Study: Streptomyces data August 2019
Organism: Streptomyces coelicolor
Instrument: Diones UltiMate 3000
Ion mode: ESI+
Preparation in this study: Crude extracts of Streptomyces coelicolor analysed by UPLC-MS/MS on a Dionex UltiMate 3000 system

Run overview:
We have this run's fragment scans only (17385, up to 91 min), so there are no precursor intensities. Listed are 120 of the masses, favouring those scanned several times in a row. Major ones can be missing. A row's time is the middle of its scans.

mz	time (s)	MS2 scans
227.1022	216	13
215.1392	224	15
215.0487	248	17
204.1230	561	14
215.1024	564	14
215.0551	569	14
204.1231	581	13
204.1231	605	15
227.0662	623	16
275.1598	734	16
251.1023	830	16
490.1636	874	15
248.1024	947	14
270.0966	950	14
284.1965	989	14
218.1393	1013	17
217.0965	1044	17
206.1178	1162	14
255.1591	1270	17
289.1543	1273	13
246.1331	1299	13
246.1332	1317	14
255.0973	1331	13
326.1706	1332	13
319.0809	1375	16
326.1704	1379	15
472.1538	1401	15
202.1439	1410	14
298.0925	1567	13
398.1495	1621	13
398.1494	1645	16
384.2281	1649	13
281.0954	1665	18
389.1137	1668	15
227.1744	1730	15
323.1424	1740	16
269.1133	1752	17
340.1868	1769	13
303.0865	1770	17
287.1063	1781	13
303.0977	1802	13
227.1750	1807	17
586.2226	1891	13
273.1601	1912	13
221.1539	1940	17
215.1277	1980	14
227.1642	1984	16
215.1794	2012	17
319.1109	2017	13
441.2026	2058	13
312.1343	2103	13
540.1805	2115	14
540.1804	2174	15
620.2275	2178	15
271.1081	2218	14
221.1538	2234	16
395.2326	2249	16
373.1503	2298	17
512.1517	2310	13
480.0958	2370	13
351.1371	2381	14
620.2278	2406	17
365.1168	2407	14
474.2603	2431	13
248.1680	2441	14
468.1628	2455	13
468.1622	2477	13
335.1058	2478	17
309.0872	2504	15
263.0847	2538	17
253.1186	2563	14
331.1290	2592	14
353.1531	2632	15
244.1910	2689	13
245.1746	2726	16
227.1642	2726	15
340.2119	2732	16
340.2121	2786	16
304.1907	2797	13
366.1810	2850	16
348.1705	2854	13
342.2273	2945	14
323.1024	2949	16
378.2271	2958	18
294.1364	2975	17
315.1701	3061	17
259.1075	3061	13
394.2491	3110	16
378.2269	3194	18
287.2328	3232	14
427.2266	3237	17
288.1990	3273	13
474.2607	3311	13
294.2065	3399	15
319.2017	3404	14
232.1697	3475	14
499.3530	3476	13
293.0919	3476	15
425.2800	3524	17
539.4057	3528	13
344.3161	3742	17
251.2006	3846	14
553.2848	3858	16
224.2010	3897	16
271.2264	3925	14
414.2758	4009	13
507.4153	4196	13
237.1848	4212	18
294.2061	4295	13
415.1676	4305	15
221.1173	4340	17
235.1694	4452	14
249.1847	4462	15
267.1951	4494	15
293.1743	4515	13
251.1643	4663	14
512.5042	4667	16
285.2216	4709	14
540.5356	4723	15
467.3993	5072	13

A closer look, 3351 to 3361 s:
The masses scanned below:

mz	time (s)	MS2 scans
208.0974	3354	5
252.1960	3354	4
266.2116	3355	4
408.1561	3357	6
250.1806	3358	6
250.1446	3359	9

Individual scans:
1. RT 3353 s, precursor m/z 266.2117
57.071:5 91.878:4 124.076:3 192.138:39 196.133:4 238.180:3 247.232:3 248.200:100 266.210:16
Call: Likely formula C16H27NO2 ([M+H]+, ion C16H28NO2+).
Peaks: 266.210: precursor; 248.200: C16H26NO+ loss of H2O; 196.133: C11H18NO2+ loss of C5H10; 192.138: C12H18NO+ loss of C4H10O; 57.071: C4H9+

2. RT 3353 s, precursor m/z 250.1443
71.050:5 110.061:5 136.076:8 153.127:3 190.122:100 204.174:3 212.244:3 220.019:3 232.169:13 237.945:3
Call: The ion is C14H20NO3+.
Peaks: 190.122: C12H16NO+ loss of C2H4O2; 136.076: C8H10NO+ loss of C6H10O2; 110.061: C6H8NO+ loss of C8H12O2; 71.050: C4H7O+ loss of C10H13NO2

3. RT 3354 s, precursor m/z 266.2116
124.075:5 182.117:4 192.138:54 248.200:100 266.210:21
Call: Likely formula C16H27NO2 ([M+H]+, ion C16H28NO2+).
Peaks: 266.210: precursor; 248.200: C16H26NO+ loss of H2O; 192.138: C12H18NO+ loss of C4H10O; 124.075: C7H10NO+ loss of C9H18O

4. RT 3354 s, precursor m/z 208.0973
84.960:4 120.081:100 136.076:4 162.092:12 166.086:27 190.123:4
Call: C11H13NO3, seen as [M+H]+. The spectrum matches N-acetylphenylalanine, CC(=O)NC(Cc1ccccc1)C(=O)O (MSI level 2). Compound class: Organic acids and derivatives / Carboxylic acids and derivatives.
Peaks: 166.086: C9H12NO2+ loss of C2H2O; 162.092: C10H12NO+ loss of CH2O2; 120.081: C8H10N+ phenylalanine immonium

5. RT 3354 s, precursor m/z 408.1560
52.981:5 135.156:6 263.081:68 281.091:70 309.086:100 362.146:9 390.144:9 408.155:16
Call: Likely formula C22H21N3O5 ([M+H]+, ion C22H22N3O5+).
Possible structures for C22H21N3O5 [M+H]+ (probability): CC(C)C(NC(=O)c1cc2c([nH]c3ccccc32)c(-c2ccc(CO)o2)n1)C(=O)O (in silico): 0.23; other: 0.77
Peaks: 408.155: precursor; 390.144: C22H20N3O4+ loss of H2O; 309.086: C17H13N2O4+ loss of C5H9NO; 281.091: C16H13N2O3+ loss of C6H9NO2; 263.081: C16H11N2O2+ loss of C6H11NO3

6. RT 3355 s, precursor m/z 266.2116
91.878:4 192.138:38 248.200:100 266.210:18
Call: Likely formula C16H27NO2 ([M+H]+, ion C16H28NO2+).
Peaks: 266.210: precursor; 248.200: C16H26NO+ loss of H2O; 192.138: C12H18NO+ loss of C4H10O

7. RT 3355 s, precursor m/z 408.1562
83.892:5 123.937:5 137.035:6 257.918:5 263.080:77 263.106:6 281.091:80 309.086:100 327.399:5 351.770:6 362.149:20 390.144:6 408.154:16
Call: Likely formula C22H21N3O5 ([M+H]+, ion C22H22N3O5+).
Possible structures for C22H21N3O5 [M+H]+ (probability): CC(C)C(NC(=O)c1cc2c([nH]c3ccccc32)c(-c2ccc(CO)o2)n1)C(=O)O (in silico): 0.23; other: 0.77
Peaks: 408.154: precursor; 390.144: C22H20N3O4+ loss of H2O; 362.149: C21H20N3O3+ loss of CH2O2; 309.086: C17H13N2O4+ loss of C5H9NO; 281.091: C16H13N2O3+ loss of C6H9NO2; 263.106: C18H15O2+ loss of C4H7N3O3; 263.080: C16H11N2O2+ loss of C6H11NO3; 137.035: C6H5N2O2+

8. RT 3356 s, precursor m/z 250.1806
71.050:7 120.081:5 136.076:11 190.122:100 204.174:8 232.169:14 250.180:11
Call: Likely formula C15H23NO2 ([M+H]+, ion C15H24NO2+).
Possible structures for C15H23NO2 [M+H]+ (probability): 2-(hexylamino)-3-phenylpropanoic acid, CCCCCCNC(Cc1ccccc1)C(=O)O: 0.15; other: 0.85
Peaks: 250.180: precursor; 232.169: C15H22NO+ loss of H2O; 204.174: C14H22N+ loss of CH2O2; 190.122: C12H16NO+ loss of C3H8O; 136.076: C8H10NO+ loss of C7H14O; 120.081: C8H10N+ loss of C7H14O2; 71.050: C4H7O+ loss of C11H17NO

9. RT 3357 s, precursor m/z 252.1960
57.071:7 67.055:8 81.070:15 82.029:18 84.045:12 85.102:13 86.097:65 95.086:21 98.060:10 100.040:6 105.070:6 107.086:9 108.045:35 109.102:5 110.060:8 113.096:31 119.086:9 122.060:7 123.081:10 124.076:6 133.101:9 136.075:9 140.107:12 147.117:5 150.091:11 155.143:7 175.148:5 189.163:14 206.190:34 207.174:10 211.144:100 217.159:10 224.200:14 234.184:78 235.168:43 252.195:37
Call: The ion is C15H26NO2+.
Peaks: 252.195: precursor; 235.168: C15H23O2+ loss of NH3; 234.184: C15H24NO+ loss of H2O; 224.200: C14H26NO+ loss of CO; 217.159: C15H21O+ loss of H2O + NH3; 207.174: C14H23O+ loss of CH3NO; 206.190: C14H24N+ loss of CH2O2; 189.163: C14H21+ loss of CH5NO2; 175.148: C13H19+ loss of C2H7NO2; 155.143: C10H19O+ loss of C5H7NO; 150.091: C9H12NO+ loss of C6H14O; 147.117: C11H15+ loss of C4H11NO2; 140.107: C8H14NO+ loss of C7H12O; 136.075: C8H10NO+ loss of C7H16O; 133.101: C10H13+ loss of C5H13NO2; 124.076: C7H10NO+ loss of C8H16O; 123.081: C8H11O+ loss of C7H15NO; 122.060: C7H8NO+ loss of C8H18O; 119.086: C9H11+ loss of C6H15NO2; 113.096: C7H13O+ loss of C8H13NO; 110.060: C6H8NO+ loss of C9H18O; 109.102: C8H13+ loss of C7H13NO2; 108.045: C6H6NO+ loss of C9H20O; 107.086: C8H11+ loss of C7H15NO2; 105.070: C8H9+ loss of C7H17NO2; 100.040: C4H6NO2+ loss of C11H20; 98.060: C5H8NO+ loss of C10H18O; 95.086: C7H11+ loss of C8H15NO2; 86.097: C5H12N+ loss of C10H14O2; 85.102: C6H13+ loss of C9H13NO2; 84.045: C4H6NO+ loss of C11H20O; 82.029: C4H4NO+ loss of C11H22O; 81.070: C6H9+ loss of C9H17NO2; 67.055: C5H7+ loss of C10H19NO2; 57.071: C4H9+ loss of C11H17NO2

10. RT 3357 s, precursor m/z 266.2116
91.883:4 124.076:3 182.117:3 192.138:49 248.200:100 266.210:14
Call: Likely formula C16H27NO2 ([M+H]+, ion C16H28NO2+).
Peaks: 266.210: precursor; 248.200: C16H26NO+ loss of H2O; 192.138: C12H18NO+ loss of C4H10O

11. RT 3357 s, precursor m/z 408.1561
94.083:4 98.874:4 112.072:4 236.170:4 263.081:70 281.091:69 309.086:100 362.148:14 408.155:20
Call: Likely formula C22H21N3O5 ([M+H]+, ion C22H22N3O5+).
Possible structures for C22H21N3O5 [M+H]+ (probability): CC(C)C(NC(=O)c1cc2c([nH]c3ccccc32)c(-c2ccc(CO)o2)n1)C(=O)O (in silico): 0.23; other: 0.77
Peaks: 408.155: precursor; 362.148: C21H20N3O3+ loss of CH2O2; 309.086: C17H13N2O4+ loss of C5H9NO; 281.091: C16H13N2O3+ loss of C6H9NO2; 263.081: C16H11N2O2+ loss of C6H11NO3

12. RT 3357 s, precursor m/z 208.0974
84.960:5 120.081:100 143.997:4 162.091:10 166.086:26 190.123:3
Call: [M+H]+ of C11H13NO3; best candidate, uncertain: N-acetylphenylalanine, CC(=O)NC(Cc1ccccc1)C(=O)O. Class: Carboxylic acids and derivatives.
Possible structures for C11H13NO3 [M+H]+ (probability): N-acetylphenylalanine, CC(=O)NC(Cc1ccccc1)C(=O)O: 0.61; other: 0.39
Peaks: 166.086: C9H12NO2+ loss of C2H2O; 162.091: C10H12NO+ loss of CH2O2; 120.081: C8H10N+ loss of C3H4O3

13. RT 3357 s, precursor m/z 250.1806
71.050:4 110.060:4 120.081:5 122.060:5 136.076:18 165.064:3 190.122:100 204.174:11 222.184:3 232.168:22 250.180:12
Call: The ion is C15H24NO2+. A better scan would help confirm this.
Peaks: 250.180: precursor; 232.168: C15H22NO+ loss of H2O; 204.174: C14H22N+ loss of CH2O2; 190.122: C12H16NO+ loss of C3H8O; 136.076: C8H10NO+ loss of C7H14O; 122.060: C7H8NO+ loss of C8H16O; 120.081: C8H10N+ loss of C7H14O2; 110.060: C6H8NO+ loss of C9H16O

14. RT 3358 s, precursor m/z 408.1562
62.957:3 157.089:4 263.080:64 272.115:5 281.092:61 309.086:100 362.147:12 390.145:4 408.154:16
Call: Likely formula C22H21N3O5 ([M+H]+, ion C22H22N3O5+).
Possible structures for C22H21N3O5 [M+H]+ (probability): CC(C)C(NC(=O)c1cc2c([nH]c3ccccc32)c(-c2ccc(CO)o2)n1)C(=O)O (in silico): 0.23; other: 0.77
Peaks: 408.154: precursor; 390.145: C22H20N3O4+ loss of H2O; 362.147: C21H20N3O3+ loss of CH2O2; 309.086: C17H13N2O4+ loss of C5H9NO; 281.092: C16H13N2O3+ loss of C6H9NO2; 263.080: C16H11N2O2+ loss of C6H11NO3

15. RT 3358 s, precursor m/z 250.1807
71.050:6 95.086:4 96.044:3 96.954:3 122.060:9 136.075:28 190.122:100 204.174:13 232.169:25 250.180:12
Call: Likely formula C15H23NO2 ([M+H]+, ion C15H24NO2+).
Peaks: 250.180: precursor; 232.169: C15H22NO+ loss of H2O; 204.174: C14H22N+ loss of CH2O2; 190.122: C12H16NO+ loss of C3H8O; 136.075: C8H10NO+ loss of C7H14O; 122.060: C7H8NO+ loss of C8H16O; 95.086: C7H11+ loss of C8H13NO2; 71.050: C4H7O+ loss of C11H17NO

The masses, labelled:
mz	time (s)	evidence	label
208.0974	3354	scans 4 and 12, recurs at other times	putatively N-acetylphenylalanine, C11H13NO3 [M+H]+ (perhaps background, or a peak's tail)
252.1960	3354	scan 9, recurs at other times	C15H26NO2+ (perhaps background, or a peak's tail)
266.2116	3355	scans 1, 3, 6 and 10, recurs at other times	probably C16H27NO2 [M+H]+ (perhaps background, or a peak's tail)
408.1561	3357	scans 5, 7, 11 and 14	probably C22H21N3O5 [M+H]+
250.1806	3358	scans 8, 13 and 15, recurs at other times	probably C15H23NO2 [M+H]+ (perhaps background, or a peak's tail)
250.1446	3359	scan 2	C14H20NO3+